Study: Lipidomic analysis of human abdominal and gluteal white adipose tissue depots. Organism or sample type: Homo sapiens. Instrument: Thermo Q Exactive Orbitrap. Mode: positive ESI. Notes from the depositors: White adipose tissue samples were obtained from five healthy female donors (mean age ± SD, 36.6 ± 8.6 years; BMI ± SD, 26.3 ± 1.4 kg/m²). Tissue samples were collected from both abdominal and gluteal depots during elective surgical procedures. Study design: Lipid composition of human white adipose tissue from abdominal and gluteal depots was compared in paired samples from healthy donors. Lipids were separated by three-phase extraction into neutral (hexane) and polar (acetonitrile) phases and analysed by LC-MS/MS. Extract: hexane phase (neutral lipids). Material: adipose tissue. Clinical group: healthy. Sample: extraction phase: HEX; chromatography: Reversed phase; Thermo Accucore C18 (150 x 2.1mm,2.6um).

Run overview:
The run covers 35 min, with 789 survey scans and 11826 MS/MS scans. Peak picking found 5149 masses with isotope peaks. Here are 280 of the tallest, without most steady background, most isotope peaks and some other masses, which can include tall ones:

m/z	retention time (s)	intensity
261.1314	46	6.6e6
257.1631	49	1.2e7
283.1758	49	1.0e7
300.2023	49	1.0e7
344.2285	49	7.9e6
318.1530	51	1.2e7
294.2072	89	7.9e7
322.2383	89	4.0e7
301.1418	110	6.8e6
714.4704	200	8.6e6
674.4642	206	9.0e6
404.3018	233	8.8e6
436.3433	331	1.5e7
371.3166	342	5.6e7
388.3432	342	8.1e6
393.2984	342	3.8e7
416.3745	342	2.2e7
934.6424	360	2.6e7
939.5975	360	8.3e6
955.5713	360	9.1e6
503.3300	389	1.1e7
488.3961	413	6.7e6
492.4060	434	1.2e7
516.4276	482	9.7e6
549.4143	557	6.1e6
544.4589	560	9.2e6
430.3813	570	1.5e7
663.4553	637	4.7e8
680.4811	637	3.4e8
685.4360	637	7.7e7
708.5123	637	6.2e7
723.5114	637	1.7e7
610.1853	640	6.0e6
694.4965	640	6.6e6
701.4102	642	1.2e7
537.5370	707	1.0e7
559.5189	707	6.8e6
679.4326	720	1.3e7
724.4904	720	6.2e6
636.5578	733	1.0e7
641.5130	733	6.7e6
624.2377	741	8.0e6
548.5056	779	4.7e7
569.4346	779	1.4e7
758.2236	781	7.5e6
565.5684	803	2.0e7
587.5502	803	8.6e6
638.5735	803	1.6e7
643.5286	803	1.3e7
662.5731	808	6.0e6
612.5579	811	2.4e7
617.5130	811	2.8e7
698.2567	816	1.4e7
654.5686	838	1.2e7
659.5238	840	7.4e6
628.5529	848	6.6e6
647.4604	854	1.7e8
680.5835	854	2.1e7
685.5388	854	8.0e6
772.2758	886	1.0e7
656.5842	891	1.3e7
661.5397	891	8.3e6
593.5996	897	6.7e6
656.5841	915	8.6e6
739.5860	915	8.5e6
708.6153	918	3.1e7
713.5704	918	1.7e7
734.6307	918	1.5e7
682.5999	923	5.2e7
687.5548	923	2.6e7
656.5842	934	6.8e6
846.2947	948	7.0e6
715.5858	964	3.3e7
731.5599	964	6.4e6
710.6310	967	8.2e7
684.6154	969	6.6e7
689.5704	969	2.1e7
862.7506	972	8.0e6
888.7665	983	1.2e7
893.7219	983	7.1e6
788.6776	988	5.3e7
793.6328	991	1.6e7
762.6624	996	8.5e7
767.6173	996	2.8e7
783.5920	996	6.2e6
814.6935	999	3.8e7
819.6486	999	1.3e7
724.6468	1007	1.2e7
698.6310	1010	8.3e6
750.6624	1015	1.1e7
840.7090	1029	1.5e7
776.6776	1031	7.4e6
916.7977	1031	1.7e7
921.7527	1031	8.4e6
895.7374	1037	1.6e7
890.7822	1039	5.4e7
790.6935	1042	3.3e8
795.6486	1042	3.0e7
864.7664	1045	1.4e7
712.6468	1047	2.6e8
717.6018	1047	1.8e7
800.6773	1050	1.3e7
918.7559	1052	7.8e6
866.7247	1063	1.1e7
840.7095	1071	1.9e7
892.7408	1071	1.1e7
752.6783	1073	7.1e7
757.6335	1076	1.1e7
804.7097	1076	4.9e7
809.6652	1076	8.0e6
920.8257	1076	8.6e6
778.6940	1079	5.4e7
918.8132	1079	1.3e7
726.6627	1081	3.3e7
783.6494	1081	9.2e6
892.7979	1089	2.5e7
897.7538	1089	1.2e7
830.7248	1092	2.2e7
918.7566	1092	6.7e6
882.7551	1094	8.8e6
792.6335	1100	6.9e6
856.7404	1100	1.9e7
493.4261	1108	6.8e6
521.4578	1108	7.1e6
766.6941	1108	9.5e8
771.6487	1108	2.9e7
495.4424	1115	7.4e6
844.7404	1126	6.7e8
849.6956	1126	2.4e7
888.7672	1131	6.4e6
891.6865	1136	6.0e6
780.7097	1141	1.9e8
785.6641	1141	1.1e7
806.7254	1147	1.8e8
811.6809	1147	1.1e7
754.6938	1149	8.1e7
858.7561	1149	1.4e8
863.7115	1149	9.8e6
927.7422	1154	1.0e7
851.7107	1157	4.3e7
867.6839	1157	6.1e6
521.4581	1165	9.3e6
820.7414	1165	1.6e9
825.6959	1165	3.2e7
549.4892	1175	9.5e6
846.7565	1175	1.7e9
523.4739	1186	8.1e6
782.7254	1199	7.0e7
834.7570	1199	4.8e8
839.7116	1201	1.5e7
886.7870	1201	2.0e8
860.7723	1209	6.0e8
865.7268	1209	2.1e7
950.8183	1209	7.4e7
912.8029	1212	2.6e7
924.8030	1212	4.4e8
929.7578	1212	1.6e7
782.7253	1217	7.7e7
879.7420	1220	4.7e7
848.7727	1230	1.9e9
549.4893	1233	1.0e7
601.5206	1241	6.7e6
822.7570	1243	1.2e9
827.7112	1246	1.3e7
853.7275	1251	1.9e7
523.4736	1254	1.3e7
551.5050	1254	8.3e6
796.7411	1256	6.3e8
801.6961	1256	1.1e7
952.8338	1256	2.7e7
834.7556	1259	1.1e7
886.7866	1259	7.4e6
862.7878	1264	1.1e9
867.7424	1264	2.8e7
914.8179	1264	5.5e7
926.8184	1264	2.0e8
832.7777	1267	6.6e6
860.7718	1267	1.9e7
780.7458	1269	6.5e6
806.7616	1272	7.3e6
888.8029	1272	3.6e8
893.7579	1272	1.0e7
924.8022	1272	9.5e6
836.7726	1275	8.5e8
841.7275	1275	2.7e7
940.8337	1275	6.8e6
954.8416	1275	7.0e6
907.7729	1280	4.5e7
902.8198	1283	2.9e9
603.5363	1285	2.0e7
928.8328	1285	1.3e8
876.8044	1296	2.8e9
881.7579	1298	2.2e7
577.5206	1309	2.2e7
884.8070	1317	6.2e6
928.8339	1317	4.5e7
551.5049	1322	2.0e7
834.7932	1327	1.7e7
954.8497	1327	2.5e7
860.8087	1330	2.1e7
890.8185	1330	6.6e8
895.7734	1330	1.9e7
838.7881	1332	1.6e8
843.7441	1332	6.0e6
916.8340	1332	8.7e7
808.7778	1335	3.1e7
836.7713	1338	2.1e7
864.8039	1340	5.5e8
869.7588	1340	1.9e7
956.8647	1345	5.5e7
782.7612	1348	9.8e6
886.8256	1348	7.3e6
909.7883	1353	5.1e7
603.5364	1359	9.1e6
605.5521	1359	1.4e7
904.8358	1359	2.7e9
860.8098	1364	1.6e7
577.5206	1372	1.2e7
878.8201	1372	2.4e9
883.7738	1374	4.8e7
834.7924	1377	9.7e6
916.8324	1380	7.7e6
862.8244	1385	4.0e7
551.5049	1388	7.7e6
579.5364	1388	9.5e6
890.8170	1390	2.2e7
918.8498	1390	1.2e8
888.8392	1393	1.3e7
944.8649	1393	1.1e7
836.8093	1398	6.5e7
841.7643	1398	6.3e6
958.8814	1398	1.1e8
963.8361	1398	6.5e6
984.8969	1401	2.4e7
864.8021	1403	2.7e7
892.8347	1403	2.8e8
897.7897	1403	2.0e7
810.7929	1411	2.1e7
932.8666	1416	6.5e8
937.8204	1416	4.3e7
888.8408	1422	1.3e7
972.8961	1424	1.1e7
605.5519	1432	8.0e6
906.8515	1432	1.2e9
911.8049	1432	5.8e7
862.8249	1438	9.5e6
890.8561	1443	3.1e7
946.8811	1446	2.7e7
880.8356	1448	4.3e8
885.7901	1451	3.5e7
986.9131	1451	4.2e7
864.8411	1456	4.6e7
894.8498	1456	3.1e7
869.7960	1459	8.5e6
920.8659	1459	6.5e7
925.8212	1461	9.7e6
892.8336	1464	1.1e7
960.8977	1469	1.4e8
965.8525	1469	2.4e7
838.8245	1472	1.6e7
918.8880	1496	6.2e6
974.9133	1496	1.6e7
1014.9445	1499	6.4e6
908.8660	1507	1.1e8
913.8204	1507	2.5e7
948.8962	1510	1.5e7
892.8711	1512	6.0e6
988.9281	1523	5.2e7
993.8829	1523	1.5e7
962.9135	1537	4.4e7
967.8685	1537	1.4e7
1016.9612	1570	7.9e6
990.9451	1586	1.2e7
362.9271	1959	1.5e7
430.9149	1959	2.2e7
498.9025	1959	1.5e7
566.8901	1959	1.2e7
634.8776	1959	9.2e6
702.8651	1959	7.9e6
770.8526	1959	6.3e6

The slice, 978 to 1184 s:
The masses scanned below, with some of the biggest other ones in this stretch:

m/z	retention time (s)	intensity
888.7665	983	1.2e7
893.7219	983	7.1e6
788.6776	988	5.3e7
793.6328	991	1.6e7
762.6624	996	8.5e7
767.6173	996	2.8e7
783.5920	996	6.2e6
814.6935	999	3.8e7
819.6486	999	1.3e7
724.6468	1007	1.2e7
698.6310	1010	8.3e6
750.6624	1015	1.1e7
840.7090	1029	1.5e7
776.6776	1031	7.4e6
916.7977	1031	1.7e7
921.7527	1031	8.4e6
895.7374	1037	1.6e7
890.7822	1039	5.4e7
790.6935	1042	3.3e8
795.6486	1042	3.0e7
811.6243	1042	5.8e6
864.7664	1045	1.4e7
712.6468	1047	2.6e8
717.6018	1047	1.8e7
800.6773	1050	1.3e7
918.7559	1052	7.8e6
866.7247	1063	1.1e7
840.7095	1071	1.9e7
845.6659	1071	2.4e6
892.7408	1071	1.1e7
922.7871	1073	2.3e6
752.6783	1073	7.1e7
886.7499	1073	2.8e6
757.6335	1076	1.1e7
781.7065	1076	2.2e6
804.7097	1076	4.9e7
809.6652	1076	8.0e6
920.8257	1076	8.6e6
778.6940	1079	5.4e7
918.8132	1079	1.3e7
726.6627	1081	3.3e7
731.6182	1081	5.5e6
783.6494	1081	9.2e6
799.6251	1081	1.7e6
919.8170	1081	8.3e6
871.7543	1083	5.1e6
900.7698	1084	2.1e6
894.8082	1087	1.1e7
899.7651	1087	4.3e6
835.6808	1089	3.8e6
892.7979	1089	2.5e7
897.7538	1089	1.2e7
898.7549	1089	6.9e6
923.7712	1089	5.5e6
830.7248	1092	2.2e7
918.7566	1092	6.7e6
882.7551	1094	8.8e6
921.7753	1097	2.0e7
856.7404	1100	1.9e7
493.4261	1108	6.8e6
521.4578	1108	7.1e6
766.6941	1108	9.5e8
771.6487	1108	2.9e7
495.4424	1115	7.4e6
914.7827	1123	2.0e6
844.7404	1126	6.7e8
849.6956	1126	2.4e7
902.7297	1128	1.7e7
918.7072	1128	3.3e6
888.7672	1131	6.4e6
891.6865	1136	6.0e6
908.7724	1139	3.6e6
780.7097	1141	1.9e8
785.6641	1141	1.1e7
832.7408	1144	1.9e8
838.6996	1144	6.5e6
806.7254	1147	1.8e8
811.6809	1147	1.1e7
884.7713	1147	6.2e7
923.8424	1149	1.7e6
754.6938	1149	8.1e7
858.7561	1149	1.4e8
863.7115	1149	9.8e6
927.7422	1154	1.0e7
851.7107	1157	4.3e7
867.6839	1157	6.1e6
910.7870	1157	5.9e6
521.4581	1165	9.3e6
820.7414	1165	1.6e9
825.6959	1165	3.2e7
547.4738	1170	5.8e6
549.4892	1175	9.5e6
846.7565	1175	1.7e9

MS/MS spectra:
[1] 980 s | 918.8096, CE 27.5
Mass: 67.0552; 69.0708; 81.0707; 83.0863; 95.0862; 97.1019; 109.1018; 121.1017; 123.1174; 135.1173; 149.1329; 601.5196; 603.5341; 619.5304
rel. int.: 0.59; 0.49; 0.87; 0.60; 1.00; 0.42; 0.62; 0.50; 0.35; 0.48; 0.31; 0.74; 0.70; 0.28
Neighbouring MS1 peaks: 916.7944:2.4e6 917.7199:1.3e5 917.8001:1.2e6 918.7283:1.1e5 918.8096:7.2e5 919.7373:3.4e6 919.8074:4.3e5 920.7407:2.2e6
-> Tentative composition C57H108NO7+.
Peak formulas, by exact mass:
- 67.0552: C5H7+
- 69.0708: C5H9+
- 81.0707: C6H9+
- 83.0863: C6H11+
- 95.0862: C7H11+
- 97.1019: C7H13+
- 109.1018: C8H13+

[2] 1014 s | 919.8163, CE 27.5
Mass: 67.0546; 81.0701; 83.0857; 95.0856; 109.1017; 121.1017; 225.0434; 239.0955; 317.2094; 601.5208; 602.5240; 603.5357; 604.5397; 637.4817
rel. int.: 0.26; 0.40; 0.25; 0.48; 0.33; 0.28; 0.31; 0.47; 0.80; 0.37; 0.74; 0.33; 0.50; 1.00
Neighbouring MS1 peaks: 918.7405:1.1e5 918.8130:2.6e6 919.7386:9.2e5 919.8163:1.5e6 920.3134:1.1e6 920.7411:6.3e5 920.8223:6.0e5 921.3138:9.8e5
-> Tentative composition C57H108NO7+. What was isolated is the M+1 isotope of that ion. The spectrum may be mixed.

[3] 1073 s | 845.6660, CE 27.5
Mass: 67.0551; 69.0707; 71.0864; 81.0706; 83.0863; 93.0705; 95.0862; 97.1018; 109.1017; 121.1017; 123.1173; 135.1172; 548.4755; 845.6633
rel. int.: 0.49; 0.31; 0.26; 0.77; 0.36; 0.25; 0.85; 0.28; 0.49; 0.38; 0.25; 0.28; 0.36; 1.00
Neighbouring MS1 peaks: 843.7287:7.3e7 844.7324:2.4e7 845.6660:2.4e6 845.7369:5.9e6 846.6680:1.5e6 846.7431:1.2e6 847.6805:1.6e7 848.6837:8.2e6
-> Tentative composition C53H90NaO6+. The spectrum may be mixed.
Peak formulas, by exact mass:
- 67.0551: C5H7+
- 69.0707: C5H9+
- 71.0864: C5H11+
- 81.0706: C6H9+
- 83.0863: C6H11+
- 93.0705: C7H9+
- 95.0862: C7H11+
- 97.1018: C7H13+
- 109.1017: C8H13+
- 845.6633: C53H90NaO6+ precursor

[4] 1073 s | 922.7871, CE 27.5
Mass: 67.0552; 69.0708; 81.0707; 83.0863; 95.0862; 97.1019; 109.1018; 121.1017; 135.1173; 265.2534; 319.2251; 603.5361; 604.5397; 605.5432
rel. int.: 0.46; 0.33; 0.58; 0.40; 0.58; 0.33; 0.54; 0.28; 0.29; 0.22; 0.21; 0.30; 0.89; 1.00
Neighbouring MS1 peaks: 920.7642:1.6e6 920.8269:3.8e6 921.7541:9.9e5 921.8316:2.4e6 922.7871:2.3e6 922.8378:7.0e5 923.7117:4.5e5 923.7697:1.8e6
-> Tentative composition C59H104NO6+. This spectrum alone may not be enough to confirm it.
Peak formulas, by exact mass:
- 67.0552: C5H7+
- 69.0708: C5H9+
- 81.0707: C6H9+
- 83.0863: C6H11+
- 95.0862: C7H11+
- 97.1019: C7H13+
- 109.1018: C8H13+
- 265.2534: C18H33O+
- 603.5361: C39H71O4+
- 605.5432: C38H71NO4+•

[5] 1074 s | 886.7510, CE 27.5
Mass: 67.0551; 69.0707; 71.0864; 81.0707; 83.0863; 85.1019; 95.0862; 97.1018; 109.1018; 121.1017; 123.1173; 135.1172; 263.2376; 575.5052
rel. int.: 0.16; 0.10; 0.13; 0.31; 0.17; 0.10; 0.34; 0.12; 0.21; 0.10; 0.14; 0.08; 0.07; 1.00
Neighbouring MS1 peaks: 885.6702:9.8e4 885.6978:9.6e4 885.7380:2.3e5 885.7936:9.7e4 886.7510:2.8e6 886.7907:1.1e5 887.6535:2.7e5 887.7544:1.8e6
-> Tentative composition C53H101NNaO7+. Another ion of the same compound would help confirm this.
Peak formulas, by exact mass:
- 67.0551: C5H7+
- 69.0707: C5H9+
- 71.0864: C5H11+
- 81.0707: C6H9+
- 83.0863: C6H11+
- 85.1019: C6H13+
- 95.0862: C7H11+
- 97.1018: C7H13+
- 109.1018: C8H13+
- 263.2376: C18H31O+

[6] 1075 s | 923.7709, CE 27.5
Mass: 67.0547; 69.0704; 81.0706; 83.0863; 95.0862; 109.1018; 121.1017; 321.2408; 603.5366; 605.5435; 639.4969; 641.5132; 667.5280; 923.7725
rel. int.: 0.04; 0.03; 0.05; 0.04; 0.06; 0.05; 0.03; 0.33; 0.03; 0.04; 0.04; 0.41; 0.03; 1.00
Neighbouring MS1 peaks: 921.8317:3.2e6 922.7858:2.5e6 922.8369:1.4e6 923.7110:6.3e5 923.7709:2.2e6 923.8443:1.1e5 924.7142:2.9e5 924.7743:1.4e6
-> Tentative composition C57H104NaO7+.
Peak formulas, by exact mass:
- 67.0547: C5H7+
- 69.0704: C5H9+
- 81.0706: C6H9+
- 83.0863: C6H11+
- 95.0862: C7H11+
- 109.1018: C8H13+
- 321.2408: C18H34NaO3+
- 641.5132: C39H70NaO5+
- 923.7725: C57H104NaO7+ precursor

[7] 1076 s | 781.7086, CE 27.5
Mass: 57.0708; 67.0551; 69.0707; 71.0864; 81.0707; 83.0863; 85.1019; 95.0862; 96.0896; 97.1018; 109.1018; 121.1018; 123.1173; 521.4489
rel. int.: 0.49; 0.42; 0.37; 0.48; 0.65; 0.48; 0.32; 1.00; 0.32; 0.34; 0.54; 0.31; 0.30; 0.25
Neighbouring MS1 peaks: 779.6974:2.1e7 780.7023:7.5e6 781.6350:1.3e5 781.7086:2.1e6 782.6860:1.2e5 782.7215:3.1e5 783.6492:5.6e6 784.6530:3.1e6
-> Fragments with one fitting formula: 109.1018 C8H13+, 97.1018 C7H13+, 95.0862 C7H11+, 85.1019 C6H13+, 83.0863 C6H11+, 81.0707 C6H9+, 71.0864 C5H11+, 69.0707 C5H9+, 67.0551 C5H7+. No confident formula. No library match.

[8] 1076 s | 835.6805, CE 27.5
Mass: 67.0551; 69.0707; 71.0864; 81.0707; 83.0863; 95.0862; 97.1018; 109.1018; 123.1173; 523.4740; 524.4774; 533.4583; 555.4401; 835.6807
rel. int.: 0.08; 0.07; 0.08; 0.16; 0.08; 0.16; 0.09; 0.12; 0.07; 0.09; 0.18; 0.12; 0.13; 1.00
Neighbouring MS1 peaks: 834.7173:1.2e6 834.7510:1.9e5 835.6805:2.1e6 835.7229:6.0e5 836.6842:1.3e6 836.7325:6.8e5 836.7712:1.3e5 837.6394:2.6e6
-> Composition C52H92NaO6+; not identified further. Class: Glycerolipids.
Peak formulas, by exact mass:
- 67.0551: C5H7+
- 69.0707: C5H9+
- 71.0864: C5H11+
- 81.0707: C6H9+
- 83.0863: C6H11+
- 95.0862: C7H11+
- 97.1018: C7H13+
- 109.1018: C8H13+
- 555.4401: C34H60NaO4+
- 835.6807: C52H92NaO6+ precursor

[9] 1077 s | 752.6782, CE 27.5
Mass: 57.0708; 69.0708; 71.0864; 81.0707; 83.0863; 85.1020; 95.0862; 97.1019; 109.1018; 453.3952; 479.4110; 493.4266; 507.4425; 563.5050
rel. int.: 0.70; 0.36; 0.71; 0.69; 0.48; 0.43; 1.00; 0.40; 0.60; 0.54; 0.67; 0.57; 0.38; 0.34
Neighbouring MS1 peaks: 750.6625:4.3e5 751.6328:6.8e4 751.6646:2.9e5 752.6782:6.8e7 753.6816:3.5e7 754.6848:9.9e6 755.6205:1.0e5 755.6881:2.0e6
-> triacylglycerol; TG 43:1; C46H86O6; [M+NH4]+.
Peak formulas, by exact mass:
- 57.0708: C4H9+
- 69.0708: C5H9+
- 71.0864: C5H11+
- 81.0707: C6H9+
- 83.0863: C6H11+
- 85.1020: C6H13+
- 95.0862: C7H11+
- 97.1019: C7H13+
- 109.1018: C8H13+
- 453.3952: C28H53O4+
- 479.4110: C30H55O4+
- 493.4266: C31H57O4+
- 507.4425: C32H59O4+
- 563.5050: C36H67O4+

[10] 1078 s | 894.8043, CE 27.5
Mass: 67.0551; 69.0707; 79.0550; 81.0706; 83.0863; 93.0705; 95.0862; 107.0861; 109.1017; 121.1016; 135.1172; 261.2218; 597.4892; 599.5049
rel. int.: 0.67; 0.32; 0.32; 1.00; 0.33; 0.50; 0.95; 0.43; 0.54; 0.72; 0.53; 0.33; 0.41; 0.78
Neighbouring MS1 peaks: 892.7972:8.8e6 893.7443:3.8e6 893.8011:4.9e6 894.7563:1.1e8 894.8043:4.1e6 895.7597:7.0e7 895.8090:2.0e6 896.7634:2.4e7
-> Tentative composition C55H106NO7+. What was isolated is the M+2 isotope of that ion. The spectrum may be mixed.

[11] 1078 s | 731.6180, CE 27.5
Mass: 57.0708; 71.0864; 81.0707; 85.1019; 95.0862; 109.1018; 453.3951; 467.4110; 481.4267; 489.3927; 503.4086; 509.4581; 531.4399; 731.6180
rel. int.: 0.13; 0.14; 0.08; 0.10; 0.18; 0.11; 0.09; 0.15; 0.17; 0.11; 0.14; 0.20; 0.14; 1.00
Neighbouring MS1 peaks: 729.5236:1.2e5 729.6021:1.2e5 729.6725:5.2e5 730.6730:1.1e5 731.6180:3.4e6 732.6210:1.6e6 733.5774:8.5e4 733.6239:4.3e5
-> Tentative composition C44H84NaO6+.
Peak formulas, by exact mass:
- 57.0708: C4H9+
- 71.0864: C5H11+
- 81.0707: C6H9+
- 85.1019: C6H13+
- 95.0862: C7H11+
- 109.1018: C8H13+
- 489.3927: C29H54NaO4+
- 503.4086: C30H56NaO4+
- 531.4399: C32H60NaO4+
- 731.6180: C44H84NaO6+ precursor

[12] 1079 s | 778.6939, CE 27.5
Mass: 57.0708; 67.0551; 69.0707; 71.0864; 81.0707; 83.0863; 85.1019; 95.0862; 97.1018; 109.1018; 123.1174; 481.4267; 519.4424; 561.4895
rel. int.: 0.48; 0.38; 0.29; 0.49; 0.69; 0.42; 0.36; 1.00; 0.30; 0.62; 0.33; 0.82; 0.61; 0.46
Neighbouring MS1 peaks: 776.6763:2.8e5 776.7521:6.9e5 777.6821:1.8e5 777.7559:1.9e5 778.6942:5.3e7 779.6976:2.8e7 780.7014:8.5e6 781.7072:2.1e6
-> Lipid: TG 45:2 (C48H88O6, [M+NH4]+).
Peak formulas, by exact mass:
- 57.0708: C4H9+
- 67.0551: C5H7+
- 69.0707: C5H9+
- 71.0864: C5H11+
- 81.0707: C6H9+
- 83.0863: C6H11+
- 85.1019: C6H13+
- 95.0862: C7H11+
- 97.1018: C7H13+
- 109.1018: C8H13+
- 481.4267: C30H57O4+
- 519.4424: C33H59O4+
- 561.4895: C36H65O4+

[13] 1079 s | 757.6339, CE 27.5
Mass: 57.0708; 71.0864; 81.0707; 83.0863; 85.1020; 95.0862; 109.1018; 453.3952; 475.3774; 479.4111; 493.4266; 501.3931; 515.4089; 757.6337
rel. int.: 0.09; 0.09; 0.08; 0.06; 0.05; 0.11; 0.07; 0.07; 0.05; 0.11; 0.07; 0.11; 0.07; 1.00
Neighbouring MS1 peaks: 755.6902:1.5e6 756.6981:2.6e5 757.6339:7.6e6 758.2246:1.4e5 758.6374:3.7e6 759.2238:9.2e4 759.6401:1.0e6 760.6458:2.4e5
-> Elutes with scan 9, and the two masses fit one molecule, C46H86O6, as [M+NH4]+ there and [M+Na]+ here. The ion is then C46H86NaO6+.
Peak formulas, by exact mass:
- 57.0708: C4H9+
- 71.0864: C5H11+
- 81.0707: C6H9+
- 83.0863: C6H11+
- 85.1020: C6H13+
- 95.0862: C7H11+
- 109.1018: C8H13+
- 475.3774: C28H52NaO4+
- 501.3931: C30H54NaO4+
- 515.4089: C31H56NaO4+
- 757.6337: C46H86NaO6+ precursor

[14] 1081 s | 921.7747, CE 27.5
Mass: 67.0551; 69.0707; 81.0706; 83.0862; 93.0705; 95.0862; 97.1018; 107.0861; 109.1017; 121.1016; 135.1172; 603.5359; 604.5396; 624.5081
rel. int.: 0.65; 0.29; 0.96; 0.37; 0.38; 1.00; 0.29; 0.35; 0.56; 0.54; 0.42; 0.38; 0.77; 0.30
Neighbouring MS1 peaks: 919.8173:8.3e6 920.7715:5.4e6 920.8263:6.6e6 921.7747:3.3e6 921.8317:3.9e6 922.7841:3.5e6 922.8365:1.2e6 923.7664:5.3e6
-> Tentative composition C59H102NO6+. The spectrum may be mixed.

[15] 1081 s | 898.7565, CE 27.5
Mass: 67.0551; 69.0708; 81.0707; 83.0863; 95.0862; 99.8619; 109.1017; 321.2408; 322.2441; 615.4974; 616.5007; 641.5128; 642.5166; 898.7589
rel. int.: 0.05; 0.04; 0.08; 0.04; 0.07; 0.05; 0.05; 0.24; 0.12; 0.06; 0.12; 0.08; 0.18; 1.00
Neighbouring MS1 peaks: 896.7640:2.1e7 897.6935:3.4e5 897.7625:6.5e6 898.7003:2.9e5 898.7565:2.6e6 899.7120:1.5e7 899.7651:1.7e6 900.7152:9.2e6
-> Tentative composition C55H102NaO7+.

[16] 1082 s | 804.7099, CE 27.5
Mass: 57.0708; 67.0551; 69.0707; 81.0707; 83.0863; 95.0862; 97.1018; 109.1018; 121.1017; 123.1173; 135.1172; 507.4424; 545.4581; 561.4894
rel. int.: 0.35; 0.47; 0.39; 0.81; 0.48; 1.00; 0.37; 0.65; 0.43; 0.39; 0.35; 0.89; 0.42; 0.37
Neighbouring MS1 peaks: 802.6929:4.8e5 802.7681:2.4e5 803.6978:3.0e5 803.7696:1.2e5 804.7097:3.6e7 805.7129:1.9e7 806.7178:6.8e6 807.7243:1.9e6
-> triacylglycerol; TG 47:3; C50H90O6; [M+NH4]+.
Peak formulas, by exact mass:
- 57.0708: C4H9+
- 67.0551: C5H7+
- 69.0707: C5H9+
- 81.0707: C6H9+
- 83.0863: C6H11+
- 95.0862: C7H11+
- 97.1018: C7H13+
- 109.1018: C8H13+
- 507.4424: C32H59O4+
- 545.4581: C35H61O4+
- 561.4894: C36H65O4+

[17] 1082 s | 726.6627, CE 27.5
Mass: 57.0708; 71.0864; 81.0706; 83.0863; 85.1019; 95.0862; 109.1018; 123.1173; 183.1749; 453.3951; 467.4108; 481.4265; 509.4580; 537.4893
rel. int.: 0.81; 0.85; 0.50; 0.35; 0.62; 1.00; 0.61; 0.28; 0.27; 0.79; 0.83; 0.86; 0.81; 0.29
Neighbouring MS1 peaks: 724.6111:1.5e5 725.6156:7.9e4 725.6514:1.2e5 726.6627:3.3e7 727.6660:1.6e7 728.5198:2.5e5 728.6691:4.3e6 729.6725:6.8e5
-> Lipid: TG 41:0 (C44H84O6, [M+NH4]+).
Peak formulas, by exact mass:
- 57.0708: C4H9+
- 71.0864: C5H11+
- 81.0706: C6H9+
- 83.0863: C6H11+
- 85.1019: C6H13+
- 95.0862: C7H11+
- 109.1018: C8H13+
- 183.1749: C12H23O+
- 453.3951: C28H53O4+
- 467.4108: C29H55O4+
- 481.4265: C30H57O4+
- 509.4580: C32H61O4+
- 537.4893: C34H65O4+

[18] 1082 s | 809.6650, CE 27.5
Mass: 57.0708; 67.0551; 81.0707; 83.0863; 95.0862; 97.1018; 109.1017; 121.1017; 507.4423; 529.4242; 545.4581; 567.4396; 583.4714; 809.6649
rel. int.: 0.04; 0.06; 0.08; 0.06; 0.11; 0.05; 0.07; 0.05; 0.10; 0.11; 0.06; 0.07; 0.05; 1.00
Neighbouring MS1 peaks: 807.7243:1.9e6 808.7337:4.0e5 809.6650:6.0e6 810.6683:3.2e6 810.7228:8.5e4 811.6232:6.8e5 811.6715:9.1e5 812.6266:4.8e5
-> Comes out with scan 16, and together they fit one molecule, C50H90O6, as [M+NH4]+ there and [M+Na]+ here. So this ion is probably C50H90NaO6+.
Peak formulas, by exact mass:
- 57.0708: C4H9+
- 67.0551: C5H7+
- 81.0707: C6H9+
- 83.0863: C6H11+
- 95.0862: C7H11+
- 97.1018: C7H13+
- 109.1017: C8H13+
- 529.4242: C32H58NaO4+
- 583.4714: C36H64NaO4+
- 809.6649: C50H90NaO6+ precursor

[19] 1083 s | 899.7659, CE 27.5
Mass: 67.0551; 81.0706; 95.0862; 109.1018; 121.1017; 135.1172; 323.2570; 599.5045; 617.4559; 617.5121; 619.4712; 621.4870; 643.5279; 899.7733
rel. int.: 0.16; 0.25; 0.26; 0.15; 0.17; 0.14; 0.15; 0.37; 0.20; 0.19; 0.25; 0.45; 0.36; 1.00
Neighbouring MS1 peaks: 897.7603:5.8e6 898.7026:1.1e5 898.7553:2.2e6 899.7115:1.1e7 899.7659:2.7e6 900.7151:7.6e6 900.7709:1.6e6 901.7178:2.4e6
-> Fragments with one fitting formula: 109.1018 C8H13+, 95.0862 C7H11+, 81.0706 C6H9+, 67.0551 C5H7+. No confident formula. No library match. The spectrum may be mixed.

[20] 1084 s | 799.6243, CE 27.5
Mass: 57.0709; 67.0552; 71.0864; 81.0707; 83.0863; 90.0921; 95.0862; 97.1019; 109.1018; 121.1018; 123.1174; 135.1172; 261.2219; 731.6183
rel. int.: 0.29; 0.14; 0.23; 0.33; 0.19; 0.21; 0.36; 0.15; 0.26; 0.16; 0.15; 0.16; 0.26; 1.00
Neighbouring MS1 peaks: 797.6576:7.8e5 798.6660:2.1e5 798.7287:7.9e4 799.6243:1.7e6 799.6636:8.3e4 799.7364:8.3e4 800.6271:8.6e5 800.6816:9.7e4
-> Elutes with scan 12, and the two masses fit one molecule, C48H88O6, as [M+NH4]+ there and [M+K]+ here. That would make the ion C48H88KO6+.
Peak formulas, by exact mass:
- 57.0709: C4H9+
- 67.0552: C5H7+
- 71.0864: C5H11+
- 81.0707: C6H9+
- 83.0863: C6H11+
- 95.0862: C7H11+
- 97.1019: C7H13+
- 109.1018: C8H13+
- 261.2219: C18H29O+

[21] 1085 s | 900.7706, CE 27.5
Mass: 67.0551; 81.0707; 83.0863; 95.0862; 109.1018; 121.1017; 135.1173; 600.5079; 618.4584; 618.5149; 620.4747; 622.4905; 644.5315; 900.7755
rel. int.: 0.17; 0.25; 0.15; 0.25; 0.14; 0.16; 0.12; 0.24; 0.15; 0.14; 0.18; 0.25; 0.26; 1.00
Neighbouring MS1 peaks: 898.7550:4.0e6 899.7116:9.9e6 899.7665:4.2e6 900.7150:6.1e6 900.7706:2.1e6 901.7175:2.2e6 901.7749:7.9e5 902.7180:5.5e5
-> Fragments with one fitting formula: 109.1018 C8H13+, 95.0862 C7H11+, 83.0863 C6H11+, 81.0707 C6H9+, 67.0551 C5H7+. No confident formula. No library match. The spectrum may be mixed.

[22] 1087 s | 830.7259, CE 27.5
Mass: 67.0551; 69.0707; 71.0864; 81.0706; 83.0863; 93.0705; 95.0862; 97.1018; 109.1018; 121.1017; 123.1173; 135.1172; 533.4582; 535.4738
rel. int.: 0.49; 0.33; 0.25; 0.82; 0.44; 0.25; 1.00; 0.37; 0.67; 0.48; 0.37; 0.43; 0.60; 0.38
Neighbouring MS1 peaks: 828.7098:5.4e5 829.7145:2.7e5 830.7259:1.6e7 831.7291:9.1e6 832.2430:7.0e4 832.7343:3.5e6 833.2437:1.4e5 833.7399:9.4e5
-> triacylglycerol; TG 49:4; C52H92O6; [M+NH4]+.
Peak formulas, by exact mass:
- 67.0551: C5H7+
- 69.0707: C5H9+
- 71.0864: C5H11+
- 81.0706: C6H9+
- 83.0863: C6H11+
- 93.0705: C7H9+
- 95.0862: C7H11+
- 97.1018: C7H13+
- 109.1018: C8H13+
- 533.4582: C34H61O4+
- 535.4738: C34H63O4+

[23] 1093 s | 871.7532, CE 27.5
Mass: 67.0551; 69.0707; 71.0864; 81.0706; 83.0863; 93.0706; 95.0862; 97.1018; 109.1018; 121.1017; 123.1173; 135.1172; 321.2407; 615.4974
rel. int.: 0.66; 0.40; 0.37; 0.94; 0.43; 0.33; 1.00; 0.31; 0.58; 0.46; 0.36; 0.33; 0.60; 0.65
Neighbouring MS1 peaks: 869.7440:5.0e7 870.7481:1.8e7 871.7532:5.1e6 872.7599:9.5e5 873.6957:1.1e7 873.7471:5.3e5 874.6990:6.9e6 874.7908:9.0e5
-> Tentative composition C54H99N2O6+. Another ion of the same compound would help confirm this.
Peak formulas, by exact mass:
- 67.0551: C5H7+
- 69.0707: C5H9+
- 71.0864: C5H11+
- 81.0706: C6H9+
- 83.0863: C6H11+
- 93.0706: C7H9+
- 95.0862: C7H11+
- 97.1018: C7H13+
- 109.1018: C8H13+
- 321.2407: C15H33N2O5+

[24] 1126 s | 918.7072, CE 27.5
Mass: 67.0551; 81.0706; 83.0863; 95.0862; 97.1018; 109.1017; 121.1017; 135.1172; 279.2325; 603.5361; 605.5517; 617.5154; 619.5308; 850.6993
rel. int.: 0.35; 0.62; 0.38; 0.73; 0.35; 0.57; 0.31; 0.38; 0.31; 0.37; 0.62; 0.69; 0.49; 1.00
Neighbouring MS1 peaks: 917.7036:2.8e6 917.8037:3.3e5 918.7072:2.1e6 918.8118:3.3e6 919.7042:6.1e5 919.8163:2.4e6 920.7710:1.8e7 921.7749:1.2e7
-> Fragments with one fitting formula: 109.1017 C8H13+, 97.1018 C7H13+, 95.0862 C7H11+, 83.0863 C6H11+, 81.0706 C6H9+, 67.0551 C5H7+. No confident formula. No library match. The spectrum may be mixed.

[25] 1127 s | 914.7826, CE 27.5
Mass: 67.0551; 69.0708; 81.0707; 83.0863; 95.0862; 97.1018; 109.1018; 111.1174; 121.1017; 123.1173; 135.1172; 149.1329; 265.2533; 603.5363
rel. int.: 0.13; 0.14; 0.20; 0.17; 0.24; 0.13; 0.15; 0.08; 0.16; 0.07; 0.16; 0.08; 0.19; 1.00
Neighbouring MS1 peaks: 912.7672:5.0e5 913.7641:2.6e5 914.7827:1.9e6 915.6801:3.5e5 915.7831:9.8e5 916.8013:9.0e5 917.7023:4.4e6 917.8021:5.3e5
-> Tentative composition C57H104NO7+.
Peak formulas, by exact mass:
- 67.0551: C5H7+
- 69.0708: C5H9+
- 81.0707: C6H9+
- 83.0863: C6H11+
- 95.0862: C7H11+
- 97.1018: C7H13+
- 109.1018: C8H13+
- 111.1174: C8H15+
- 265.2533: C18H33O+
- 603.5363: C39H71O4+

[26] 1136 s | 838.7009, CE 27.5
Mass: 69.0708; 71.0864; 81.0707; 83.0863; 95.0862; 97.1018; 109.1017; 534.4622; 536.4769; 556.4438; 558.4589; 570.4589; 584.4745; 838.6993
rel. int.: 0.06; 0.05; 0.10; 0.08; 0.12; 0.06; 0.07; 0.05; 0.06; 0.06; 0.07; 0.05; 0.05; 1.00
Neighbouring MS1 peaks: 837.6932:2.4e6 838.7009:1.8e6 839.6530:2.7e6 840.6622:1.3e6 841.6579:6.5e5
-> Tentative composition C52H94NaO6+.

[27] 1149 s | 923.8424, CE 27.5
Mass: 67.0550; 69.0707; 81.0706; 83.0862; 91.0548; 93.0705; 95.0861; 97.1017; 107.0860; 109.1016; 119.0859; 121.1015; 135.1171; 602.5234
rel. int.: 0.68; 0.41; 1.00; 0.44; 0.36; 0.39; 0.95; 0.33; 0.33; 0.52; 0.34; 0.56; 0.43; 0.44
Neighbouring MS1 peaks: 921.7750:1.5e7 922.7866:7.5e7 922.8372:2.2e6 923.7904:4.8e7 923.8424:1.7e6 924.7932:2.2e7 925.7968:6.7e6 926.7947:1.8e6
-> Fragments with one fitting formula: 119.0859 C9H11+, 109.1016 C8H13+, 107.0860 C8H11+, 97.1017 C7H13+, 95.0861 C7H11+, 93.0705 C7H9+, 91.0548 C7H7+, 83.0862 C6H11+, 81.0706 C6H9+, 69.0707 C5H9+, 67.0550 C5H7+. Often a marker: 91.0548 (benzyl or tropylium); isomers are possible. No confident formula. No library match. The spectrum may be mixed.

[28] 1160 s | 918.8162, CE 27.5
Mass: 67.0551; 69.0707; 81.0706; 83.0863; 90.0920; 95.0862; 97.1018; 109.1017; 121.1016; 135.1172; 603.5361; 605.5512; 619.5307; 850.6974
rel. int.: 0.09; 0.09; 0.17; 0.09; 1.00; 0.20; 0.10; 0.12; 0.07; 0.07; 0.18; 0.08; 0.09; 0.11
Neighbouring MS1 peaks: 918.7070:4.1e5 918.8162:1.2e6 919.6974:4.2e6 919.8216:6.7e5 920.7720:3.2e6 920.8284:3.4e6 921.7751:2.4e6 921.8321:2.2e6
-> Fragments with one fitting formula: 109.1017 C8H13+, 97.1018 C7H13+, 95.0862 C7H11+, 90.0920 C4H12NO+, 83.0863 C6H11+, 81.0706 C6H9+, 69.0707 C5H9+, 67.0551 C5H7+. No confident formula. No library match.

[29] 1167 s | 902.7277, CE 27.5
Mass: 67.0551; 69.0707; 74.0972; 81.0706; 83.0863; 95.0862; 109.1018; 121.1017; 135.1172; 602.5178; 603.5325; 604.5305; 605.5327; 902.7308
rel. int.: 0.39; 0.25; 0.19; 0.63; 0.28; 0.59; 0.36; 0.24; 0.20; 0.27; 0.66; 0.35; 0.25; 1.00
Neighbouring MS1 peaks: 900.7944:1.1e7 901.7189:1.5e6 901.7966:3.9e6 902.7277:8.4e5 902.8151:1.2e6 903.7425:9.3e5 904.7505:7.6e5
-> Tentative composition C57H98NaO6+. What was isolated is the M+1 isotope of that ion. The spectrum may be mixed.

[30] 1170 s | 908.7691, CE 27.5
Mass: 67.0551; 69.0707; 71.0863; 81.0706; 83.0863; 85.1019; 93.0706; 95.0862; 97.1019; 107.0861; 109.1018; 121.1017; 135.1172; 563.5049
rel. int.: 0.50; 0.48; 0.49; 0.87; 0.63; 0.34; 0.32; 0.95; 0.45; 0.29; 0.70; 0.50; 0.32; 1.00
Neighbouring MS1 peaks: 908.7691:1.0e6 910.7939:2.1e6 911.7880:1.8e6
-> Composition C58H102NO6+; not identified further. Class: Glycerolipids.
Peak formulas, by exact mass:
- 67.0551: C5H7+
- 69.0707: C5H9+
- 71.0863: C5H11+
- 81.0706: C6H9+
- 83.0863: C6H11+
- 85.1019: C6H13+
- 93.0706: C7H9+
- 95.0862: C7H11+
- 97.1019: C7H13+
- 107.0861: C8H11+
- 109.1018: C8H13+
- 563.5049: C36H67O4+

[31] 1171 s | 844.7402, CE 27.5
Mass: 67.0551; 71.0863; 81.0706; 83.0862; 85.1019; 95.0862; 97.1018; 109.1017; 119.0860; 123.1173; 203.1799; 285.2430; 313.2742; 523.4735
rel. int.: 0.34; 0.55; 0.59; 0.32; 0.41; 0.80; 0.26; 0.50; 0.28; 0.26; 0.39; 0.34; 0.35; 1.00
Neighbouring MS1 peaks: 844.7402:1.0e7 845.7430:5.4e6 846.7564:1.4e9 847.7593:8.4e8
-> triacylglycerol; TG 50:4; C53H94O6; [M+NH4]+.
Peak formulas, by exact mass:
- 67.0551: C5H7+
- 71.0863: C5H11+
- 81.0706: C6H9+
- 83.0862: C6H11+
- 85.1019: C6H13+
- 95.0862: C7H11+
- 97.1018: C7H13+
- 109.1017: C8H13+
- 119.0860: C9H11+
- 203.1799: C15H23+
- 523.4735: C33H63O4+

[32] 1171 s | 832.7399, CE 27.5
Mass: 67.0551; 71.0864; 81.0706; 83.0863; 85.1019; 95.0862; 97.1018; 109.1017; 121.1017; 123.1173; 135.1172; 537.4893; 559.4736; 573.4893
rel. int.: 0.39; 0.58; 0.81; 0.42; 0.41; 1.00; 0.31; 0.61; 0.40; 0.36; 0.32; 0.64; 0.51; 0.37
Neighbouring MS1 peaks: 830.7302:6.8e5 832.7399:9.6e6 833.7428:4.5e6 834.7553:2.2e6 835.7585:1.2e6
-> Lipid: TG 49:3 (C52H94O6, [M+NH4]+). Sum composition; the individual chains are not resolved.
Peak formulas, by exact mass:
- 67.0551: C5H7+
- 71.0864: C5H11+
- 81.0706: C6H9+
- 83.0863: C6H11+
- 85.1019: C6H13+
- 95.0862: C7H11+
- 97.1018: C7H13+
- 109.1017: C8H13+
- 537.4893: C34H65O4+
- 559.4736: C36H63O4+
- 573.4893: C37H65O4+

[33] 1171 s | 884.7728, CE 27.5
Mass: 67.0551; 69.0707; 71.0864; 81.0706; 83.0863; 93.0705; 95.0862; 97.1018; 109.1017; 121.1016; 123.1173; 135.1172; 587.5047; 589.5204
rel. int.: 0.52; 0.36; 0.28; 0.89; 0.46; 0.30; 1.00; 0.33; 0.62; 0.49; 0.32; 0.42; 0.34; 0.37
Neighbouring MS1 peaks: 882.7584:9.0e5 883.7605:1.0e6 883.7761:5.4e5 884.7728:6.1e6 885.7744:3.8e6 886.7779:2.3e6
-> Lipid: TG 53:5 (C56H98O6, [M+NH4]+). Only the total of carbons and double bonds is known.
Peak formulas, by exact mass:
- 67.0551: C5H7+
- 69.0707: C5H9+
- 71.0864: C5H11+
- 81.0706: C6H9+
- 83.0863: C6H11+
- 93.0705: C7H9+
- 95.0862: C7H11+
- 97.1018: C7H13+
- 109.1017: C8H13+

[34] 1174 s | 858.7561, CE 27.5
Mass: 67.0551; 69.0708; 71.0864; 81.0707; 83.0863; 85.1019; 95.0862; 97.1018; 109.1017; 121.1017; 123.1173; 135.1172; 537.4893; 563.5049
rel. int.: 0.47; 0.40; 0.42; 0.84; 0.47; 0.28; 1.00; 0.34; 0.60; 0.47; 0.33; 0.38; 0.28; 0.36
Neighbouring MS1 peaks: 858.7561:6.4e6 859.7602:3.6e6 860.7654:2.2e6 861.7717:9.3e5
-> Lipid: TG 51:4 (C54H96O6, [M+NH4]+).
Peak formulas, by exact mass:
- 67.0551: C5H7+
- 69.0708: C5H9+
- 71.0864: C5H11+
- 81.0707: C6H9+
- 83.0863: C6H11+
- 85.1019: C6H13+
- 95.0862: C7H11+
- 97.1018: C7H13+
- 109.1017: C8H13+
- 537.4893: C34H65O4+
- 563.5049: C36H67O4+

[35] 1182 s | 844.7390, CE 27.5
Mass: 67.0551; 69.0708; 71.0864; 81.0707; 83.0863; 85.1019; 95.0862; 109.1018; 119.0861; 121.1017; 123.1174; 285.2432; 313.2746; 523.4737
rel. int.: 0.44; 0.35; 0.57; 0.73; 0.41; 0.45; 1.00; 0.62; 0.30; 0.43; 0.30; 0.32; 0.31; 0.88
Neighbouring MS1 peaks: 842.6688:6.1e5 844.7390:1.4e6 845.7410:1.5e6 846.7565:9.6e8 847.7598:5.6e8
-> Level 3: TG 50:4 | C53H94O6 | [M+NH4]+. Only the total of carbons and double bonds is known.
Peak formulas, by exact mass:
- 67.0551: C5H7+
- 69.0708: C5H9+
- 71.0864: C5H11+
- 81.0707: C6H9+
- 83.0863: C6H11+
- 85.1019: C6H13+
- 95.0862: C7H11+
- 109.1018: C8H13+
- 119.0861: C9H11+
- 285.2432: C17H33O3+
- 313.2746: C19H37O3+
- 523.4737: C33H63O4+

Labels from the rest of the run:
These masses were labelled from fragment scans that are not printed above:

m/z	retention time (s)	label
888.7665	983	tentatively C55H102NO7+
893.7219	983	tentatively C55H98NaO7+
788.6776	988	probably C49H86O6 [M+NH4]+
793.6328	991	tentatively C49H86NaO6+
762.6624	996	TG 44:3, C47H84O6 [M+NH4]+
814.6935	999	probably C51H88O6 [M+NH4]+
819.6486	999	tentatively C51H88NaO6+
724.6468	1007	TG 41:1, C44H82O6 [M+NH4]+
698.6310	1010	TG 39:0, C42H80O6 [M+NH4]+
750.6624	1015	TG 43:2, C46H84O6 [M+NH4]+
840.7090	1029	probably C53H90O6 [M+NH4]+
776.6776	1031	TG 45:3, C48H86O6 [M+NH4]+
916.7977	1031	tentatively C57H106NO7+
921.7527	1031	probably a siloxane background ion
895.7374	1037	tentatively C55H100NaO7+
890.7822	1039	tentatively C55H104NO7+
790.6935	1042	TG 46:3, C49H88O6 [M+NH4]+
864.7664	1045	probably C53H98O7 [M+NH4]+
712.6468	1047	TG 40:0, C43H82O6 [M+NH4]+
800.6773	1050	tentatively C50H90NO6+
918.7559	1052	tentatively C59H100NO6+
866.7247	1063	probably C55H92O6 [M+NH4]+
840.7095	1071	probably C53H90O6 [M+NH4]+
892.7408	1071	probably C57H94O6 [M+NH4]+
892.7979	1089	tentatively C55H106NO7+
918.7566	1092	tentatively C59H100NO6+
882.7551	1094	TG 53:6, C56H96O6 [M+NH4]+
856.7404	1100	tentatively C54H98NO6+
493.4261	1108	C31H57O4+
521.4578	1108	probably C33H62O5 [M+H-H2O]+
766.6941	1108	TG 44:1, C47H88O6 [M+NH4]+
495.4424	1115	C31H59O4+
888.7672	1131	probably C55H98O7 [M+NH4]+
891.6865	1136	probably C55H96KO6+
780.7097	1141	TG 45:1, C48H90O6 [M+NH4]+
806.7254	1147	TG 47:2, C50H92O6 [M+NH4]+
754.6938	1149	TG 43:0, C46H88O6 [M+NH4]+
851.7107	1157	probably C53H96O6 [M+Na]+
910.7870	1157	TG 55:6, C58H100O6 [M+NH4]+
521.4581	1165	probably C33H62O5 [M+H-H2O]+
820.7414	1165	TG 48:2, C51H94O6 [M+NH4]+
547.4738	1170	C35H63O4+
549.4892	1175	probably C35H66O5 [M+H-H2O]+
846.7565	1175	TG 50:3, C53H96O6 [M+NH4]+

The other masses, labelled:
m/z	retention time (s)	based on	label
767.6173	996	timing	probably [M+Na]+ of the molecule that gives 762.6624 (TG 44:3)
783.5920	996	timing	probably [M+K]+ of the molecule that gives 762.6624 (TG 44:3)
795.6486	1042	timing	probably [M+Na]+ of the molecule that gives 790.6935 (TG 46:3)
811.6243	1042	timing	probably [M+K]+ of the molecule that gives 790.6935 (TG 46:3)
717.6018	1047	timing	probably [M+Na]+ of the molecule that gives 712.6468 (TG 40:0)
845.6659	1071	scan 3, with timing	probably [M+Na]+ of the molecule that gives 840.7095 (C53H90O6)
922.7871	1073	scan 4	tentatively C59H104NO6+
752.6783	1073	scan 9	TG 43:1, C46H86O6 [M+NH4]+
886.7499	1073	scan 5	tentatively C53H101NNaO7+
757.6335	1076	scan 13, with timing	probably [M+Na]+ of the molecule that gives 752.6783 (TG 43:1)
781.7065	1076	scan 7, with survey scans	probably an isotope peak of 778.6940
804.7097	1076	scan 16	TG 47:3, C50H90O6 [M+NH4]+
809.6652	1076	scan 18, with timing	probably [M+Na]+ of the molecule that gives 804.7097 (TG 47:3)
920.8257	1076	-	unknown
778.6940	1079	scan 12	TG 45:2, C48H88O6 [M+NH4]+
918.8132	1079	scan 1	tentatively C57H108NO7+
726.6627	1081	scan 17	TG 41:0, C44H84O6 [M+NH4]+
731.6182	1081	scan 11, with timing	probably [M+Na]+ of the molecule that gives 726.6627 (TG 41:0)
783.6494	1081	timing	probably [M+Na]+ of the molecule that gives 778.6940 (TG 45:2)
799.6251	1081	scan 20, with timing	probably [M+K]+ of the molecule that gives 778.6940 (TG 45:2)
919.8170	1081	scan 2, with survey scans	probably an isotope peak of 918.8132
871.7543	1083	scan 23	tentatively C54H99N2O6+
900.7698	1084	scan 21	unknown
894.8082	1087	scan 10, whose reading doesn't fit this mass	unknown
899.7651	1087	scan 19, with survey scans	probably an isotope peak of 897.7538
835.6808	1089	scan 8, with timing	probably [M+Na]+ of the molecule that gives 830.7248 (TG 49:4)
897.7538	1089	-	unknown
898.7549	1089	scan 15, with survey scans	probably an isotope peak of 897.7538
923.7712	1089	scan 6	tentatively C57H104NaO7+
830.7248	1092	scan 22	TG 49:4, C52H92O6 [M+NH4]+
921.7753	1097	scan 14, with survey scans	probably an isotope peak of 920.7715
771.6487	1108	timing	probably [M+Na]+ of the molecule that gives 766.6941 (TG 44:1)
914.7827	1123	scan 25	tentatively C57H104NO7+
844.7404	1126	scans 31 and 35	TG 50:4, C53H94O6 [M+NH4]+
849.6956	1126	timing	probably [M+Na]+ of the molecule that gives 844.7404 (TG 50:4)
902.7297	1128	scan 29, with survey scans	probably an isotope peak of 901.7264
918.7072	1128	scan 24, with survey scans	probably an isotope peak of 917.7032
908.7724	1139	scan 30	C58H102NO6+
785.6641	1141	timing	probably [M+Na]+ of the molecule that gives 780.7097 (TG 45:1)
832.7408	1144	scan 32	TG 49:3, C52H94O6 [M+NH4]+
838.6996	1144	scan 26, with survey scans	probably an isotope peak of 837.6954
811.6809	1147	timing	probably [M+Na]+ of the molecule that gives 806.7254 (TG 47:2)
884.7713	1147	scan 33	TG 53:5, C56H98O6 [M+NH4]+
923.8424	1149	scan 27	unknown
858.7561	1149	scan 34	TG 51:4, C54H96O6 [M+NH4]+
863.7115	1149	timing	probably [M+Na]+ of the molecule that gives 858.7561 (TG 51:4)
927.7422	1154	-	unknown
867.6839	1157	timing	probably [M+K]+ of the molecule that gives 851.7107 (C53H96O6)
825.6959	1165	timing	probably [M+Na]+ of the molecule that gives 820.7414 (TG 48:2)

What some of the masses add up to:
- At 996 s, 3 masses probably come from one molecule, TG 44:3 (C47H84O6): 762.6624 [M+NH4]+, 767.6173 [M+Na]+ and 783.5920 [M+K]+.
- At 1042 s, 3 masses probably come from one molecule, TG 46:3 (C49H88O6): 790.6935 [M+NH4]+, 795.6486 [M+Na]+ and 811.6243 [M+K]+.
- At 1047 s, 2 masses probably come from one molecule, TG 40:0 (C43H82O6): 712.6468 [M+NH4]+ and 717.6018 [M+Na]+.
- At 1071 s, 2 masses probably come from one molecule, C53H90O6: 840.7095 [M+NH4]+ and 845.6659 [M+Na]+.
- At 1073 s, 2 masses probably come from one molecule, TG 43:1 (C46H86O6): 752.6783 [M+NH4]+ and 757.6335 [M+Na]+.
- At 1076 s, 2 masses probably come from one molecule, TG 47:3 (C50H90O6): 804.7097 [M+NH4]+ and 809.6652 [M+Na]+.
- At 1079 s, 3 masses probably come from one molecule, TG 45:2 (C48H88O6): 778.6940 [M+NH4]+, 783.6494 [M+Na]+ and 799.6251 [M+K]+.
- At 1081 s, 2 masses probably come from one molecule, TG 41:0 (C44H84O6): 726.6627 [M+NH4]+ and 731.6182 [M+Na]+.
- At 1092 s, 2 masses probably come from one molecule, TG 49:4 (C52H92O6): 830.7248 [M+NH4]+ and 835.6808 [M+Na]+.
- At 1108 s, 2 masses probably come from one molecule, TG 44:1 (C47H88O6): 766.6941 [M+NH4]+ and 771.6487 [M+Na]+.
- At 1126 s, 2 masses probably come from one molecule, TG 50:4 (C53H94O6): 844.7404 [M+NH4]+ and 849.6956 [M+Na]+.
- At 1141 s, 2 masses probably come from one molecule, TG 45:1 (C48H90O6): 780.7097 [M+NH4]+ and 785.6641 [M+Na]+.
- At 1147 s, 2 masses probably come from one molecule, TG 47:2 (C50H92O6): 806.7254 [M+NH4]+ and 811.6809 [M+Na]+.
- At 1149 s, 2 masses probably come from one molecule, TG 51:4 (C54H96O6): 858.7561 [M+NH4]+ and 863.7115 [M+Na]+.
- At 1157 s, 2 masses probably come from one molecule, C53H96O6: 851.7107 [M+Na]+ and 867.6839 [M+K]+.
- At 1165 s, 2 masses probably come from one molecule, TG 48:2 (C51H94O6): 820.7414 [M+NH4]+ and 825.6959 [M+Na]+.